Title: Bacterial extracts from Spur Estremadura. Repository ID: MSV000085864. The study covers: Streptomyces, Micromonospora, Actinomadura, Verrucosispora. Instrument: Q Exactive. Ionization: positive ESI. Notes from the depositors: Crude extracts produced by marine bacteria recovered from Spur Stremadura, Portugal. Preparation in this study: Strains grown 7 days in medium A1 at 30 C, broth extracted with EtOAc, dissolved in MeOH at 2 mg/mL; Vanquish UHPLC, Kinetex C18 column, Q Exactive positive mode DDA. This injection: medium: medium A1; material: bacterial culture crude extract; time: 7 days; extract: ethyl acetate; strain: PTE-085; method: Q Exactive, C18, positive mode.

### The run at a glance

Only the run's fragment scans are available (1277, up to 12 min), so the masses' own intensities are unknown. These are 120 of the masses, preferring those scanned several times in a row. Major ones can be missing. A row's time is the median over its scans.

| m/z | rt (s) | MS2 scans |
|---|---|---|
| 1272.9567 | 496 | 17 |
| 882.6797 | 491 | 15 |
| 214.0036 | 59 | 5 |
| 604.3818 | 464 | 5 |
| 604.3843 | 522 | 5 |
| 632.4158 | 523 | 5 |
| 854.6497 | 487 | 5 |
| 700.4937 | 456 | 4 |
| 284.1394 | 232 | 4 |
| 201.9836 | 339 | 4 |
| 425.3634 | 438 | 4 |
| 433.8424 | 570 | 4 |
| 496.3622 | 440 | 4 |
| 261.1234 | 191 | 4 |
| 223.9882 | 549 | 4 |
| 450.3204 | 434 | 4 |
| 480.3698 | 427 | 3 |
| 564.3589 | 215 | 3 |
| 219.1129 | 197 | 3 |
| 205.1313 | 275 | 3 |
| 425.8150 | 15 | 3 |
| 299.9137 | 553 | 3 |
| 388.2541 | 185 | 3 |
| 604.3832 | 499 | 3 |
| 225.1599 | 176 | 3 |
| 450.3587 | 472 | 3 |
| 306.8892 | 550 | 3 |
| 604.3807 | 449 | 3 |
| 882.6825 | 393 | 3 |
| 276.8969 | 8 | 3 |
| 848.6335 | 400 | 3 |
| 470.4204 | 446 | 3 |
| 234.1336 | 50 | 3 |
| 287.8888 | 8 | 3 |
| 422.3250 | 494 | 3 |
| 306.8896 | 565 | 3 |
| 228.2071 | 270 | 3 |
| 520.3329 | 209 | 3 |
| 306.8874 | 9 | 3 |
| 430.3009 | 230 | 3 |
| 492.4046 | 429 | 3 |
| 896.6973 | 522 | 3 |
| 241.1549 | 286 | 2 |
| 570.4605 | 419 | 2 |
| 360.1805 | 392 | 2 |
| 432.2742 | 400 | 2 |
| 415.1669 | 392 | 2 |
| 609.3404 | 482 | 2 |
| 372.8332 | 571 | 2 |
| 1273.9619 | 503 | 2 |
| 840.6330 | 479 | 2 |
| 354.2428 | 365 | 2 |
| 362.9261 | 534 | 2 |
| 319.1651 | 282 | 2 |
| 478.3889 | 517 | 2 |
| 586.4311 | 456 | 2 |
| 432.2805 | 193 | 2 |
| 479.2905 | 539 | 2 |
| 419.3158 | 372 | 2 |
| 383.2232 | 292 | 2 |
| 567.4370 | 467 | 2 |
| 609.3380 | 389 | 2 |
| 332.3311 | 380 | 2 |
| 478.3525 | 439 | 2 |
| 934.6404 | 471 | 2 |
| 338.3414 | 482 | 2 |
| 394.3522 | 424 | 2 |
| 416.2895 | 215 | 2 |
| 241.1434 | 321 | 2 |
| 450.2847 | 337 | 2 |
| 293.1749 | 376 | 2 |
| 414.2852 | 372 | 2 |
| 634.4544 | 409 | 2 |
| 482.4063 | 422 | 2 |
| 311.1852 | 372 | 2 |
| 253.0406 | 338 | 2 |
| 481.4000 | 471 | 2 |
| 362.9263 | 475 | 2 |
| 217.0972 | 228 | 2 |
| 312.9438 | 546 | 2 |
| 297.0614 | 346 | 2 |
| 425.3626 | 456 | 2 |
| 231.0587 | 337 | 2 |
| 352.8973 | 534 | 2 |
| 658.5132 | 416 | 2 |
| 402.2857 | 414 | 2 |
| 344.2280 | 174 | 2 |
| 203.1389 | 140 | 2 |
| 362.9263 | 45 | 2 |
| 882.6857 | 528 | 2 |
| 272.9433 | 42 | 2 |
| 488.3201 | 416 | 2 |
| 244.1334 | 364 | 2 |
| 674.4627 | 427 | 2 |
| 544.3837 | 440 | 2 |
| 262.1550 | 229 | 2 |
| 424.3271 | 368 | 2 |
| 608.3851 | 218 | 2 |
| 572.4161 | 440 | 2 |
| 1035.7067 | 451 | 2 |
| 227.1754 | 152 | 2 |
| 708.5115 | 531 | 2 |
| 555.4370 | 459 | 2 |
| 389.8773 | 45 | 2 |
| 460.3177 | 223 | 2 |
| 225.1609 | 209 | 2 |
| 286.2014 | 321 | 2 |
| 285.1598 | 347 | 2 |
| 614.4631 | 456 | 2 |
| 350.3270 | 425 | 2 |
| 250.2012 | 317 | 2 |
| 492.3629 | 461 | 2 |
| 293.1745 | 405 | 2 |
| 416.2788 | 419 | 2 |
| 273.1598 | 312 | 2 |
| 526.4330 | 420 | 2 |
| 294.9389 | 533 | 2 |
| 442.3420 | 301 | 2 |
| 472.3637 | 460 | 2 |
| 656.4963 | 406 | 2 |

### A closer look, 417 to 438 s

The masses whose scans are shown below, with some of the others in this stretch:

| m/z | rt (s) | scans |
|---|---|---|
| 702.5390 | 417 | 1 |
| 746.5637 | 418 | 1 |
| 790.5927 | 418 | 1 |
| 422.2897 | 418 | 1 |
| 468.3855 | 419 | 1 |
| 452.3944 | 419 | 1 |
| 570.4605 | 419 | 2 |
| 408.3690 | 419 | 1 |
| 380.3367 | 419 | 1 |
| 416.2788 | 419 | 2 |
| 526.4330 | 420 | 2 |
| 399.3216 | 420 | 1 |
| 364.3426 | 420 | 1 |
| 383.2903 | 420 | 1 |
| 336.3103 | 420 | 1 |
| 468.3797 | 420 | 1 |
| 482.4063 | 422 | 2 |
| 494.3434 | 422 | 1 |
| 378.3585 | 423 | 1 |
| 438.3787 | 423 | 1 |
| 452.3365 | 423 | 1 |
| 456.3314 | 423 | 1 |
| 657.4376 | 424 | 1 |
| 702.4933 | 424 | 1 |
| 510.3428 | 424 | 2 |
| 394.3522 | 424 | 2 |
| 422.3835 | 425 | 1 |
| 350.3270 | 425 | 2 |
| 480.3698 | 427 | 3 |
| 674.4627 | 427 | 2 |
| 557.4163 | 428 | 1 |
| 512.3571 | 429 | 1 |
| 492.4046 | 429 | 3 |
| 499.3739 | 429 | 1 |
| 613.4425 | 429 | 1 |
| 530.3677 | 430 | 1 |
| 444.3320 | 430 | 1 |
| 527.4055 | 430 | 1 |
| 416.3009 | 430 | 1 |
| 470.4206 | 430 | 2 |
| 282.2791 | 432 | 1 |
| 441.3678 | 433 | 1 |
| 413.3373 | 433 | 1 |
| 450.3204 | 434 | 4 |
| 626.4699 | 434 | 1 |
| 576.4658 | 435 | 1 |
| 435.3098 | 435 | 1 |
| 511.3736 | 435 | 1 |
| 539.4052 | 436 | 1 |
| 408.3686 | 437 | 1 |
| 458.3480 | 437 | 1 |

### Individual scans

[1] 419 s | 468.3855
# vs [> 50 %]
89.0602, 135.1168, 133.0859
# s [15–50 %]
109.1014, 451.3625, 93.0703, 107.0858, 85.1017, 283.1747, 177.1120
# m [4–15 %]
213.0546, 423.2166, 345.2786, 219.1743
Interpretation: Best ion formula, uncertain: C24H54NO7+. A better scan would help confirm this.
Fragment ions:
- 451.3625: C24H51O7+ (loss of NH3)
- 283.1747: C12H27O7+ (loss of C12H27N)
- 219.1743: C15H23O+
- 135.1168: C10H15+
- 109.1014: C8H13+
- 107.0858: C8H11+
- 93.0703: C7H9+
- 85.1017: C6H13+
Possible structures for C24H50O7 [M+NH4]+ (probability):
- Hexaethylene glycol monododecyl ether, CCCCCCCCCCCCOCCOCCOCCOCCOCCOCCO: 0.24
- CCCCCCCCCCC(C)OCCOCCOCCOCCOCCOCCO (in silico): 0.03
- something else: 0.73

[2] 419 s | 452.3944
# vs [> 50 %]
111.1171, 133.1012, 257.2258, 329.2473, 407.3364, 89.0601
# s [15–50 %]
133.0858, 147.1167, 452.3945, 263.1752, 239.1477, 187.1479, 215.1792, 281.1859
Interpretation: [M+NH4]+ of C24H50O6; a weak lead is CCCCCCCCCCCCCCOCCOCCOCCOCCOCCO or something close to it. Likely class: Organooxygen compounds.
Fragment ions:
- 452.3945: precursor
- 407.3364: C22H47O6+ (loss of C2H7N)
- 239.1477: C10H23O6+
- 215.1792: C16H23+
- 187.1479: C14H19+
- 147.1167: C11H15+
- 133.1012: C10H13+
- 111.1171: C8H15+
Possible structures for C24H50O6 [M+NH4]+ (probability):
- CCCCCCCCCCCCCCOCCOCCOCCOCCOCCO: 0.35
- something else: 0.65

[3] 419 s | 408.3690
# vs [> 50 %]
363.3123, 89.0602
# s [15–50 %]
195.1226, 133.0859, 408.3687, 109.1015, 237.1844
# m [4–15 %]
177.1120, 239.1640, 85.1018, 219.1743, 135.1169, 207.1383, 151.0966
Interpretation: Ion C22H50NO5+, likely [M+NH4]+ of C22H46O5; structure open.
Fragment ions:
- 408.3687: precursor
- 363.3123: C20H43O5+ (loss of C2H7N)
- 219.1743: C15H23O+
- 195.1226: C8H19O5+
- 151.0966: C6H15O4+
- 135.1169: C10H15+
- 109.1015: C8H13+
- 85.1018: C6H13+
Possible structures for C22H46O5 [M+NH4]+ (probability):
- 2-[2-[2-(2-tetradecoxyethoxy)ethoxy]ethoxy]ethanol, CCCCCCCCCCCCCCOCCOCCOCCOCCO: 0.52
- something else: 0.48

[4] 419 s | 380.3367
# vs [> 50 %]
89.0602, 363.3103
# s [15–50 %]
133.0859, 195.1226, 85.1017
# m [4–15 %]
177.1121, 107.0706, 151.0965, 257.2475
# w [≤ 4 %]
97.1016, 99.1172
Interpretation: [M+NH4]+ of C20H42O5; probably 3,6,9,12-Tetraoxatetracosan-1-ol, CCCCCCCCCCCCOCCOCCOCCOCCO or a near isomer. Likely class: Organooxygen compounds.
Fragment ions:
- 363.3103: C20H43O5+ (loss of NH3)
- 195.1226: C8H19O5+ (loss of C12H27N)
- 151.0965: C6H15O4+
- 107.0706: C4H11O3+
- 85.1017: C6H13+

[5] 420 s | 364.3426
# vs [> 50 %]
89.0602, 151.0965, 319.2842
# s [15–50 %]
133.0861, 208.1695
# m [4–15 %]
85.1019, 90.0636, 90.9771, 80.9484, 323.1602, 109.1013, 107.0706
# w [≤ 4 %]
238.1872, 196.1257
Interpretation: Ion C20H46NO4+, likely [M+NH4]+ of C20H42O4; structure open. Likely class: Organooxygen compounds.
Fragment ions:
- 319.2842: C18H39O4+ (loss of C2H7N)
- 151.0965: C6H15O4+
- 109.1013: C8H13+
- 107.0706: C4H11O3+
- 85.1019: C6H13+
Possible structures for C20H42O4 [M+NH4]+ (probability):
- 2-[2-(2-tetradecoxyethoxy)ethoxy]ethanol, CCCCCCCCCCCCCCOCCOCCOCCO: 0.45
- something else: 0.55

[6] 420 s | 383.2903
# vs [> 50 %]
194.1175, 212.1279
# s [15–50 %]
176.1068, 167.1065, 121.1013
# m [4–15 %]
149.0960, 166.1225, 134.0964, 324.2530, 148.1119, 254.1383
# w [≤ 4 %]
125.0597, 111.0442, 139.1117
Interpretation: Ion C21H39N2O4+, likely [M+NH4]+ of C21H35NO4; structure open.
Fragment ions:
- 324.2530: C19H34NO3+ (loss of C2H5NO)
- 254.1383: C13H20NO4+ (loss of C8H19N)
- 212.1279: C11H18NO3+ (loss of C10H21NO)
- 194.1175: C11H16NO2+ (loss of C10H23NO2)
- 176.1068: C11H14NO+
- 167.1065: C10H15O2+
- 166.1225: C10H16NO+
- 149.0960: C10H13O+
- 148.1119: C10H14N+
- 134.0964: C9H12N+
- 121.1013: C9H13+

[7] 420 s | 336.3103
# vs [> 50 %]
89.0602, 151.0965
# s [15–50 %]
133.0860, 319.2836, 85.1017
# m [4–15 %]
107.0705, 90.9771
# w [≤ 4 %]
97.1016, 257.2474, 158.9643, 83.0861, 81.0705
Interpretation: [M+NH4]+ of C18H38O4; a weak lead is Triethylene Glycol Monododecyl Ether, CCCCCCCCCCCCOCCOCCOCCO or something close to it. Likely class: Organooxygen compounds.
Fragment ions:
- 319.2836: C18H39O4+ (loss of NH3)
- 151.0965: C6H15O4+ (loss of C12H27N)
- 107.0705: C4H11O3+
- 85.1017: C6H13+

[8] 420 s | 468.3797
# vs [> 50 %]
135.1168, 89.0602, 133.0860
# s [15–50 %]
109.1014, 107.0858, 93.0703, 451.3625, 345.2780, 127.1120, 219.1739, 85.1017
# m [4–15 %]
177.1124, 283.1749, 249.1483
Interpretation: By mass alone: 135.1168 C10H15+, 109.1014 C8H13+, 107.0858 C8H11+, 93.0703 C7H9+, 89.0602 C4H9O2+, 85.1017 C6H13+. Commonly read as 89.0602 (polyethylene glycol unit), though other structures fit.

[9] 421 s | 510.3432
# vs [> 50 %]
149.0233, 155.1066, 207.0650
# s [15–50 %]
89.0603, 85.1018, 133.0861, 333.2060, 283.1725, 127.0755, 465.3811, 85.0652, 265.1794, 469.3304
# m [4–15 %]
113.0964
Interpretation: Best ion formula, uncertain: C28H48NO7+.
Fragment ions:
- 333.2060: C20H29O4+ (loss of C8H19NO3)
- 265.1794: C16H25O3+
- 207.0650: C11H11O4+
- 155.1066: C9H15O2+
- 149.0233: C8H5O3+
- 127.0755: C7H11O2+
- 113.0964: C7H13O+
- 85.1018: C6H13+
- 85.0652: C5H9O+

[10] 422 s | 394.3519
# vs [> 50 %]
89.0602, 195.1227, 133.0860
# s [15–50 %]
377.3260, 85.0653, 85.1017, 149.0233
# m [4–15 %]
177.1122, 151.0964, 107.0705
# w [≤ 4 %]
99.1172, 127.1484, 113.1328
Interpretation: Ion C21H48NO5+, likely [M+NH4]+ of C21H44O5; structure open. Likely class: Organooxygen compounds. A better scan would help confirm this.
Fragment ions:
- 377.3260: C21H45O5+ (loss of NH3)
- 195.1227: C8H19O5+ (loss of C13H29N)
- 151.0964: C6H15O4+
- 107.0705: C4H11O3+
- 85.1017: C6H13+
- 85.0653: C5H9O+
Possible structures for C21H44O5 [M+NH4]+ (probability):
- 2-[2-[2-(2-tridecoxyethoxy)ethoxy]ethoxy]ethanol, CCCCCCCCCCCCCOCCOCCOCCOCCO: 0.10
- 2-[2-[2-(2-tridecan-7-yloxyethoxy)ethoxy]ethoxy]ethanol, CCCCCCC(CCCCCC)OCCOCCOCCOCCO: 0.05
- CCCCCCCCCCCC(C)OCCOCCOCCOCCO (in silico): 0.04
- something else: 0.81

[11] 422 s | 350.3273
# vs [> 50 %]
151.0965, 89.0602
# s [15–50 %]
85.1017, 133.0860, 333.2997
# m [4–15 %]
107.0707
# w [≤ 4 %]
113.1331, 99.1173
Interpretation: [M+NH4]+ of C19H40O4; a weak lead is 2-[2-(2-tridecoxyethoxy)ethoxy]ethanol, CCCCCCCCCCCCCOCCOCCOCCO or something close to it. Likely class: Organooxygen compounds.
Fragment ions:
- 333.2997: C19H41O4+ (loss of NH3)
- 151.0965: C6H15O4+ (loss of C13H29N)
- 107.0707: C4H11O3+
- 85.1017: C6H13+

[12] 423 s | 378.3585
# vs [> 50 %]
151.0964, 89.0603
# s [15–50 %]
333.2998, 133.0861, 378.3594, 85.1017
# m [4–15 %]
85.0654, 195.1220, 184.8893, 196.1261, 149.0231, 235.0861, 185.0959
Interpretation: [M+NH4]+ of C21H44O4; a weak lead is 2-[2-(2-pentadecoxyethoxy)ethoxy]ethanol, CCCCCCCCCCCCCCCOCCOCCOCCO or something close to it. Likely class: Organooxygen compounds.
Fragment ions:
- 378.3594: precursor
- 333.2998: C19H41O4+ (loss of C2H7N)
- 151.0964: C6H15O4+
- 85.1017: C6H13+
- 85.0654: C5H9O+

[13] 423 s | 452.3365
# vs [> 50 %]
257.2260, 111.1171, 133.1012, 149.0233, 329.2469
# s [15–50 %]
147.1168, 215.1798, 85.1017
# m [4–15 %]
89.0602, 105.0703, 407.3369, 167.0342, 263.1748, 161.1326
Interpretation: Ion C26H46NO5+, likely [M+NH4]+ of C26H42O5; structure open. A better scan would help confirm this.
Fragment ions:
- 257.2260: C19H29+ (loss of C7H17NO5)
- 215.1798: C16H23+
- 167.0342: C8H7O4+
- 161.1326: C12H17+
- 149.0233: C8H5O3+
- 147.1168: C11H15+
- 133.1012: C10H13+
- 111.1171: C8H15+
- 105.0703: C8H9+
- 85.1017: C6H13+

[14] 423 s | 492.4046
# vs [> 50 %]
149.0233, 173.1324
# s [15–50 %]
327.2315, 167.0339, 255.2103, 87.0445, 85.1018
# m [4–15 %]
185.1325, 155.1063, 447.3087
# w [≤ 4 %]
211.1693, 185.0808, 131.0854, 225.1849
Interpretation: Best ion formula, uncertain: C30H54NO4+. A better scan would help confirm this.
Fragment ions:
- 255.2103: C19H27+
- 185.1325: C14H17+
- 173.1324: C13H17+
- 167.0339: C8H7O4+
- 155.1063: C9H15O2+
- 149.0233: C8H5O3+
- 87.0445: C4H7O2+
- 85.1018: C6H13+
Possible structures for C30H50O4 [M+NH4]+ (probability):
- Diundecyl phthalate, CCCCCCCCCCCOC(=O)c1ccccc1C(=O)OCCCCCCCCCCC: 0.12
- something else: 0.88

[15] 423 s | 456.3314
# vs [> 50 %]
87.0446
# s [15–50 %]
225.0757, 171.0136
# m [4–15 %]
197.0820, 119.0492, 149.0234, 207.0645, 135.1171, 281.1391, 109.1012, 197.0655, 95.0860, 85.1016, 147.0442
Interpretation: By mass alone: 135.1171 C10H15+, 109.1012 C8H13+, 95.0860 C7H11+, 87.0446 C4H7O2+, 85.1016 C6H13+.

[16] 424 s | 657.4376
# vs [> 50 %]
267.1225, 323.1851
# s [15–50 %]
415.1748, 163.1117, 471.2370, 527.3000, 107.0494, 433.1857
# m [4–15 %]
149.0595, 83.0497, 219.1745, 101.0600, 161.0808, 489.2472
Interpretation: Likely CC(C)(C)c1cc(CCC(=O)OCC(CO)(CO)COC(=O)CCc2cc(C(C)(C)C)c(O)c(C(C)(C)C)c2)cc(C(C)(C)C)c1O (C39H60O8, [M+H]+). Likely class: Benzene and substituted derivatives.
Fragment ions:
- 527.3000: C31H43O7+ (loss of C8H18O)
- 489.2472: C27H37O8+ (loss of C12H24)
- 471.2370: C27H35O7+ (loss of C12H26O)
- 433.1857: C23H29O8+
- 415.1748: C23H27O7+
- 323.1851: C18H27O5+
- 267.1225: C14H19O5+
- 219.1745: C15H23O+
- 163.1117: C11H15O+
- 161.0808: C7H13O4+
- 149.0595: C9H9O2+
- 107.0494: C7H7O+ hydroxybenzyl
- 101.0600: C5H9O2+
- 83.0497: C5H7O+
Possible structures for C39H60O8 [M+H]+ (probability):
- CC(C)(C)c1cc(CCC(=O)OCC(CO)(CO)COC(=O)CCc2cc(C(C)(C)C)c(O)c(C(C)(C)C)c2)cc(C(C)(C)C)c1O: 0.71
- something else: 0.29

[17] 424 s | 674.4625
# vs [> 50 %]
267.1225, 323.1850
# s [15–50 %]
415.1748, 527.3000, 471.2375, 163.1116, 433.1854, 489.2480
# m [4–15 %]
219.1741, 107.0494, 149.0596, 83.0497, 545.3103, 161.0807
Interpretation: Comes out with scan 16, and together they fit one molecule, C39H60O8, as [M+H]+ there and [M+NH4]+ here. Likely CC(C)(C)c1cc(CCC(=O)OCC(CO)(CO)COC(=O)CCc2cc(C(C)(C)C)c(O)c(C(C)(C)C)c2)cc(C(C)(C)C)c1O (C39H60O8, [M+NH4]+). Likely class: Benzene and substituted derivatives.
Fragment ions:
- 545.3103: C31H45O8+ (loss of C8H19N)
- 489.2480: C27H37O8+ (loss of C12H27N)
- 433.1854: C23H29O8+
- 323.1850: C18H27O5+
- 267.1225: C14H19O5+
- 219.1741: C15H23O+
- 163.1116: C11H15O+
- 161.0807: C7H13O4+
- 149.0596: C9H9O2+
- 107.0494: C7H7O+ hydroxybenzyl
- 83.0497: C5H7O+
Possible structures for C39H60O8 [M+NH4]+ (probability):
- CC(C)(C)c1cc(CCC(=O)OCC(CO)(CO)COC(=O)CCc2cc(C(C)(C)C)c(O)c(C(C)(C)C)c2)cc(C(C)(C)C)c1O: 0.77
- something else: 0.23

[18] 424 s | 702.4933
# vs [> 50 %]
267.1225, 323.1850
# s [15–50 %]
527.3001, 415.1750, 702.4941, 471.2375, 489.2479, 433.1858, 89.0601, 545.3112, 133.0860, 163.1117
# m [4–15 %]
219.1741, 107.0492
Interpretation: [M+NH4]+ of C41H64O8; a weak lead is COCC(COC)(COC(=O)CCc1cc(C(C)(C)C)c(O)c(C(C)(C)C)c1)COC(=O)CCc1cc(C(C)(C)C)c(O)c(C(C)(C)C)c1 or something close to it.
Fragment ions:
- 702.4941: precursor
- 545.3112: C31H45O8+ (loss of C10H23N)
- 489.2479: C27H37O8+
- 433.1858: C23H29O8+
- 323.1850: C18H27O5+
- 267.1225: C14H19O5+
- 219.1741: C15H23O+
- 163.1117: C11H15O+
- 107.0492: C7H7O+

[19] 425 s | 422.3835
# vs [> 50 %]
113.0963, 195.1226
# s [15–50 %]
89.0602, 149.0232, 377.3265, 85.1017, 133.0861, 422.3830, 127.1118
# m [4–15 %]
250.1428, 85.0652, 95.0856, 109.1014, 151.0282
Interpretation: Best ion formula, uncertain: C23H52NO5+.
Fragment ions:
- 422.3830: precursor
- 377.3265: C21H45O5+ (loss of C2H7N)
- 195.1226: C8H19O5+
- 127.1118: C8H15O+
- 113.0963: C7H13O+
- 109.1014: C8H13+
- 95.0856: C7H11+
- 85.1017: C6H13+
- 85.0652: C5H9O+
Possible structures for C23H48O5 [M+NH4]+ (probability):
- 2-[2-[2-(2-pentadecoxyethoxy)ethoxy]ethoxy]ethanol, CCCCCCCCCCCCCCCOCCOCCOCCOCCO: 0.27
- something else: 0.73

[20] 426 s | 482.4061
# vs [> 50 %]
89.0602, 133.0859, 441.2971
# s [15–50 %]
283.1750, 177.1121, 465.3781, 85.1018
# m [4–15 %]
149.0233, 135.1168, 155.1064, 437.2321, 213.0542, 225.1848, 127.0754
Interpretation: Ion C25H56NO7+, likely [M+NH4]+ of C25H52O7; structure open. Likely class: Organooxygen compounds.
Fragment ions:
- 465.3781: C25H53O7+ (loss of NH3)
- 283.1750: C12H27O7+ (loss of C13H29N)
- 225.1848: C14H25O2+
- 155.1064: C9H15O2+
- 135.1168: C10H15+
- 127.0754: C7H11O2+
- 85.1018: C6H13+
Possible structures for C25H52O7 [M+NH4]+ (probability):
- CCCCCCCCCCCCCOCCOCCOCCOCCOCCOCCO: 0.22
- CCCCCCCCCCCC(C)OCCOCCOCCOCCOCCOCCO (in silico): 0.06
- something else: 0.72

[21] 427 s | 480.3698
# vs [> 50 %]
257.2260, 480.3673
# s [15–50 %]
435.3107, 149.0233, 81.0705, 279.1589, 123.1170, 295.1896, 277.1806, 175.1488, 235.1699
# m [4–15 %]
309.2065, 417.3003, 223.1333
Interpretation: Best ion formula, uncertain: C28H50NO5+.
Fragment ions:
- 480.3673: precursor
- 435.3107: C26H43O5+ (loss of C2H7N)
- 417.3003: C26H41O4+
- 309.2065: C18H29O4+ (loss of C10H21NO)
- 295.1896: C17H27O4+ (loss of C11H23NO)
- 279.1589: C16H23O4+
- 277.1806: C17H25O3+
- 257.2260: C19H29+
- 235.1699: C15H23O2+
- 223.1333: C13H19O3+
- 175.1488: C13H19+
- 149.0233: C8H5O3+
- 123.1170: C9H15+
- 81.0705: C6H9+

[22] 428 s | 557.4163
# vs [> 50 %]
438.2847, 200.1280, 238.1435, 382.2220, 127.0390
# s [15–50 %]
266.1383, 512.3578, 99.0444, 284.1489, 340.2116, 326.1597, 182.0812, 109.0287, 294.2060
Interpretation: Losses from the precursor: C2H7N to 512.3578.

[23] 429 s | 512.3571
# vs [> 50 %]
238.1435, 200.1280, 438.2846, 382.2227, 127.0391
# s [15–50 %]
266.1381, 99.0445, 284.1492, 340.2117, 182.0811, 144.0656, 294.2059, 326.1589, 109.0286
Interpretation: Best ion formula, uncertain: C28H50NO7+.
Fragment ions:
- 438.2846: C24H40NO6+ (loss of C4H10O)
- 382.2227: C20H32NO6+ (loss of C8H18O)
- 340.2117: C18H30NO5+ (loss of C10H20O2)
- 326.1589: C16H24NO6+ (loss of C12H26O)
- 294.2059: C17H28NO3+
- 284.1492: C14H22NO5+
- 266.1381: C14H20NO4+
- 238.1435: C13H20NO3+
- 200.1280: C10H18NO3+
- 182.0811: C9H12NO3+
- 144.0656: C6H10NO3+
- 127.0391: C6H7O3+
- 109.0286: C6H5O2+
- 99.0445: C5H7O2+

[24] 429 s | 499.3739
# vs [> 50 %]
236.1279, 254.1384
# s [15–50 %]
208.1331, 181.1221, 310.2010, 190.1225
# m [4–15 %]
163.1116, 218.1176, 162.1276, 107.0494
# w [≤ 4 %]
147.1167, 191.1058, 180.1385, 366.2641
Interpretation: Best ion formula, uncertain: C27H51N2O6+.
Fragment ions:
- 310.2010: C17H28NO4+ (loss of C10H23NO2)
- 254.1384: C13H20NO4+
- 236.1279: C13H18NO3+
- 218.1176: C13H16NO2+
- 208.1331: C12H18NO2+
- 190.1225: C12H16NO+
- 181.1221: C11H17O2+
- 163.1116: C11H15O+
- 162.1276: C11H16N+
- 107.0494: C7H7O+

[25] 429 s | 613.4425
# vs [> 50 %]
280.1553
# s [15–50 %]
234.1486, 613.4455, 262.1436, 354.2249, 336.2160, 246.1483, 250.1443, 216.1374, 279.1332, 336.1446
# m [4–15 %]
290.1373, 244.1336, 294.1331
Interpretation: Ranked ion formulas (unconfirmed): C33H61N2O8+, score 0.12.

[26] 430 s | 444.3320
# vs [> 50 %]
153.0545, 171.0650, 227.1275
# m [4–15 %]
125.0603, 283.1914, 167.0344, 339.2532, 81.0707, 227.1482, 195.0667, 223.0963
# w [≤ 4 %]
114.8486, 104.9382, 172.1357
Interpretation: Ion C24H46NO6+, likely [M+NH4]+ of C24H42O6; structure open. A better scan would help confirm this.
Fragment ions:
- 339.2532: C20H35O4+ (loss of C4H11NO2)
- 283.1914: C16H27O4+ (loss of C8H19NO2)
- 227.1275: C12H19O4+
- 223.0963: C12H15O4+
- 195.0667: C10H11O4+
- 171.0650: C8H11O4+
- 167.0344: C8H7O4+
- 153.0545: C8H9O3+
- 125.0603: C7H9O2+
- 81.0707: C6H9+

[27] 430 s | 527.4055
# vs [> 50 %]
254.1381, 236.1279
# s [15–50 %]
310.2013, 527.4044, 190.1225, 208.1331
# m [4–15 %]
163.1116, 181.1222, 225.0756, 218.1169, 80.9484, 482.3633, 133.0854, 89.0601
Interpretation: By mass alone: 89.0601 C4H9O2+. Ranked ion formulas (unconfirmed): C29H55N2O6+, score 0.24.

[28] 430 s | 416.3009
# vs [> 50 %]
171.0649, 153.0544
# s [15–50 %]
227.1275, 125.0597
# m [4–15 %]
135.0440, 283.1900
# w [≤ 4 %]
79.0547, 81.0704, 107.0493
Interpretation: Composition C22H42NO6+; not identified further. Likely class: Carboxylic acids and derivatives.
Fragment ions:
- 283.1900: C16H27O4+ (loss of C6H15NO2)
- 227.1275: C12H19O4+ (loss of C10H23NO2)
- 171.0649: C8H11O4+
- 153.0544: C8H9O3+
- 135.0440: C8H7O2+
- 125.0597: C7H9O2+

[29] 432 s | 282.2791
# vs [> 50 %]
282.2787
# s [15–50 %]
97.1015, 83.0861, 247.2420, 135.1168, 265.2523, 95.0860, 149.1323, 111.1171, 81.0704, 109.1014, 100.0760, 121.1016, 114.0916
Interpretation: Tentatively the lipid FA 18:1 amide (C18H35NO, [M+H]+).
Fragment ions:
- 282.2787: precursor
- 265.2523: C18H33O+ (loss of NH3)
- 247.2420: C18H31+ (loss of H2O + NH3)
- 149.1323: C11H17+
- 135.1168: C10H15+
- 121.1016: C9H13+
- 114.0916: C6H12NO+ (loss of C12H24)
- 111.1171: C8H15+ (loss of C10H21NO)
- 109.1014: C8H13+ (loss of C10H23NO)
- 100.0760: C5H10NO+ (loss of C13H26)
- 97.1015: C7H13+ (loss of C11H23NO)
- 95.0860: C7H11+ (loss of C11H25NO)
- 83.0861: C6H11+ (loss of C12H25NO)
- 81.0704: C6H9+

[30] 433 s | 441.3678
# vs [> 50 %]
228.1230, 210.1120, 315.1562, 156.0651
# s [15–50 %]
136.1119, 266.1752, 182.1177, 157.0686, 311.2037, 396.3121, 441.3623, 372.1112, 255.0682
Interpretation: Losses from the precursor: C2H7N to 396.3121. By mass alone: 136.1119 C9H14N+.

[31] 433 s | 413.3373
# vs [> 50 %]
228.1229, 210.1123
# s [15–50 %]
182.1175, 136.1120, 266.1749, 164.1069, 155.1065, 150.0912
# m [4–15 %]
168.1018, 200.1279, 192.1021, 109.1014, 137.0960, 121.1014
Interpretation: Best ion formula, uncertain: C23H45N2O4+.
Fragment ions:
- 228.1229: C11H18NO4+ (loss of C12H27N)
- 210.1123: C11H16NO3+
- 200.1279: C10H18NO3+
- 192.1021: C11H14NO2+
- 182.1175: C10H16NO2+
- 168.1018: C9H14NO2+
- 164.1069: C10H14NO+
- 155.1065: C9H15O2+
- 150.0912: C9H12NO+
- 137.0960: C9H13O+
- 136.1120: C9H14N+
- 121.1014: C9H13+
- 109.1014: C8H13+

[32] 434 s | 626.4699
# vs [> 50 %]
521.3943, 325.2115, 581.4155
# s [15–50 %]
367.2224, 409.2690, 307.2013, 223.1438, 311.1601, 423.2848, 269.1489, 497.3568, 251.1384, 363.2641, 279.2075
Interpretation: Losses from the precursor: C2H7N to 581.4155.

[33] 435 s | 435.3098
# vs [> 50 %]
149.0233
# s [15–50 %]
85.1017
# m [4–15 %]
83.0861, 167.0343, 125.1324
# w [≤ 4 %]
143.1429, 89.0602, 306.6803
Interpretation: Ranked ion formulas (unconfirmed): C26H43O5+, score 0.81. If right, neutral C26H42O5, [M+H]+. Under C26H43O5+: assigned ions: 167.0343 C8H7O4+, 149.0233 C8H5O3+, 125.1324 C9H17+, 85.1017 C6H13+, 83.0861 C6H11+.

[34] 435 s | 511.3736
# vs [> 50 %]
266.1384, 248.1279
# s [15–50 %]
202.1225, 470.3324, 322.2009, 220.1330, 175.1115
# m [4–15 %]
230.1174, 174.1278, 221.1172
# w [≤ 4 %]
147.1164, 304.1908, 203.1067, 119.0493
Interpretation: By mass alone: 174.1278 C12H16N+. Ranked ion formulas (unconfirmed): C28H51N2O6+, score 0.30.

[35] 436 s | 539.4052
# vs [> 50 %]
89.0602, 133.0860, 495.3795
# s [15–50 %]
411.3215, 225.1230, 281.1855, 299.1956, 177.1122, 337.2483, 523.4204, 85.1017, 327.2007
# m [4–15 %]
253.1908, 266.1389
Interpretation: By mass alone: 89.0602 C4H9O2+, 85.1017 C6H13+. Commonly read as 89.0602 (polyethylene glycol unit), though other structures fit. Ranked ion formulas (unconfirmed): C30H55N2O6+, score 0.43.

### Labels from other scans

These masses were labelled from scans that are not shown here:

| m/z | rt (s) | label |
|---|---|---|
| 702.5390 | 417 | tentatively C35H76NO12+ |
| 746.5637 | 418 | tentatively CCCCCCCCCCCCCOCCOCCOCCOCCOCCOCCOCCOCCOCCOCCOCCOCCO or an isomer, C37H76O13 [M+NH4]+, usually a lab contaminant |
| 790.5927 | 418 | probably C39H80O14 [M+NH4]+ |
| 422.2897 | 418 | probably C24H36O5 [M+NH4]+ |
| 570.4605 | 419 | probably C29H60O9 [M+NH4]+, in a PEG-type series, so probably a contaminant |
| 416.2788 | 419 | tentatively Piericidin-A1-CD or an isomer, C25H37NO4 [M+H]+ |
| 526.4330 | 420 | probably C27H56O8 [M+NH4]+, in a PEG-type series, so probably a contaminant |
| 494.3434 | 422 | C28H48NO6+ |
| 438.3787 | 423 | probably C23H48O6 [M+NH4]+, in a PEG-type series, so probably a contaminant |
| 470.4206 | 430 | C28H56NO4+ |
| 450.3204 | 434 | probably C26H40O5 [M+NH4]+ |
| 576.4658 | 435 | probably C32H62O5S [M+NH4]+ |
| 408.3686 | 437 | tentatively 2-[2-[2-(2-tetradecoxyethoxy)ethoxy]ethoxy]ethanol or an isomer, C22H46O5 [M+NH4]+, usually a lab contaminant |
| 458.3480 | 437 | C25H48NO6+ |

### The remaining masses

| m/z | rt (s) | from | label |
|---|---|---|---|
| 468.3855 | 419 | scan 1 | tentatively C24H54NO7+ |
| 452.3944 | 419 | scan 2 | tentatively CCCCCCCCCCCCCCOCCOCCOCCOCCOCCO or an isomer, C24H50O6 [M+NH4]+, usually a lab contaminant |
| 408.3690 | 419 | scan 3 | probably C22H46O5 [M+NH4]+ |
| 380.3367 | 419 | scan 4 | likely 3,6,9,12-Tetraoxatetracosan-1-ol or an isomer, C20H42O5 [M+NH4]+, usually a lab contaminant |
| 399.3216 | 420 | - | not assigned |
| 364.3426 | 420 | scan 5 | probably C20H42O4 [M+NH4]+ |
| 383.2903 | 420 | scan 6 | probably C21H35NO4 [M+NH4]+ |
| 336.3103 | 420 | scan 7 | tentatively Triethylene Glycol Monododecyl Ether or an isomer, C18H38O4 [M+NH4]+, usually a lab contaminant |
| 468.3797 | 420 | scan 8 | not assigned |
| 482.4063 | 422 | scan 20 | probably C25H52O7 [M+NH4]+, in a PEG-type series, so probably a contaminant |
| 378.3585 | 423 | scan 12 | tentatively 2-[2-(2-pentadecoxyethoxy)ethoxy]ethanol or an isomer, C21H44O4 [M+NH4]+, usually a lab contaminant |
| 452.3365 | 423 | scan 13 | probably C26H42O5 [M+NH4]+ |
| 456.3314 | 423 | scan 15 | not assigned |
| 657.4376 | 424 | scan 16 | likely CC(C)(C)c1cc(CCC(=O)OCC(CO)(CO)COC(=O)CCc2cc(C(C)(C)C)c(O)c(C(C)(C)C)c2)cc(C(C)(C)C)c1O, C39H60O8 [M+H]+, usually a lab contaminant |
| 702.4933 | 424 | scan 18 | tentatively COCC(COC)(COC(=O)CCc1cc(C(C)(C)C)c(O)c(C(C)(C)C)c1)COC(=O)CCc1cc(C(C)(C)C)c(O)c(C(C)(C)C)c1 or an isomer, C41H64O8 [M+NH4]+, usually a lab contaminant |
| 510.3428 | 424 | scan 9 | tentatively C28H48NO7+ |
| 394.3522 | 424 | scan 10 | probably C21H44O5 [M+NH4]+, in a PEG-type series, so probably a contaminant |
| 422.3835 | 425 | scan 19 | tentatively C23H52NO5+ |
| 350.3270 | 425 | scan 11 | tentatively 2-[2-(2-tridecoxyethoxy)ethoxy]ethanol or an isomer, C19H40O4 [M+NH4]+, usually a lab contaminant |
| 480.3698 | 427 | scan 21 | tentatively C28H50NO5+ |
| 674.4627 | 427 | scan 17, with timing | probably [M+NH4]+ of the molecule that gives 657.4376 (C39H60O8), usually a lab contaminant |
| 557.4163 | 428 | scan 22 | not assigned |
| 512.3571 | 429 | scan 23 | tentatively C28H50NO7+ |
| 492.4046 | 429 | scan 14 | tentatively C30H54NO4+ |
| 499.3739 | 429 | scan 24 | tentatively C27H51N2O6+ |
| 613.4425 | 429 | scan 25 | not assigned |
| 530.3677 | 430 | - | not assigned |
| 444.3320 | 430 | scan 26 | probably C24H42O6 [M+NH4]+ |
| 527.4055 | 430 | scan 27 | not assigned |
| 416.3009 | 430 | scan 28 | C22H42NO6+ |
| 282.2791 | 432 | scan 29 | tentatively FA 18:1 amide, C18H35NO [M+H]+, usually a lab contaminant |
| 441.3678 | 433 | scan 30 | not assigned |
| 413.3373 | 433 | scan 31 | tentatively C23H45N2O4+ |
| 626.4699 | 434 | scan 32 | not assigned |
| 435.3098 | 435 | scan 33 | not assigned |
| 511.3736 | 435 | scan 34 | not assigned |
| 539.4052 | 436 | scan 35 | not assigned |

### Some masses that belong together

- At 424 s, 2 masses probably come from one molecule, likely CC(C)(C)c1cc(CCC(=O)OCC(CO)(CO)COC(=O)CCc2cc(C(C)(C)C)c(O)c(C(C)(C)C)c2)cc(C(C)(C)C)c1O (C39H60O8), usually a lab contaminant: 657.4376 [M+H]+ and 674.4627 [M+NH4]+.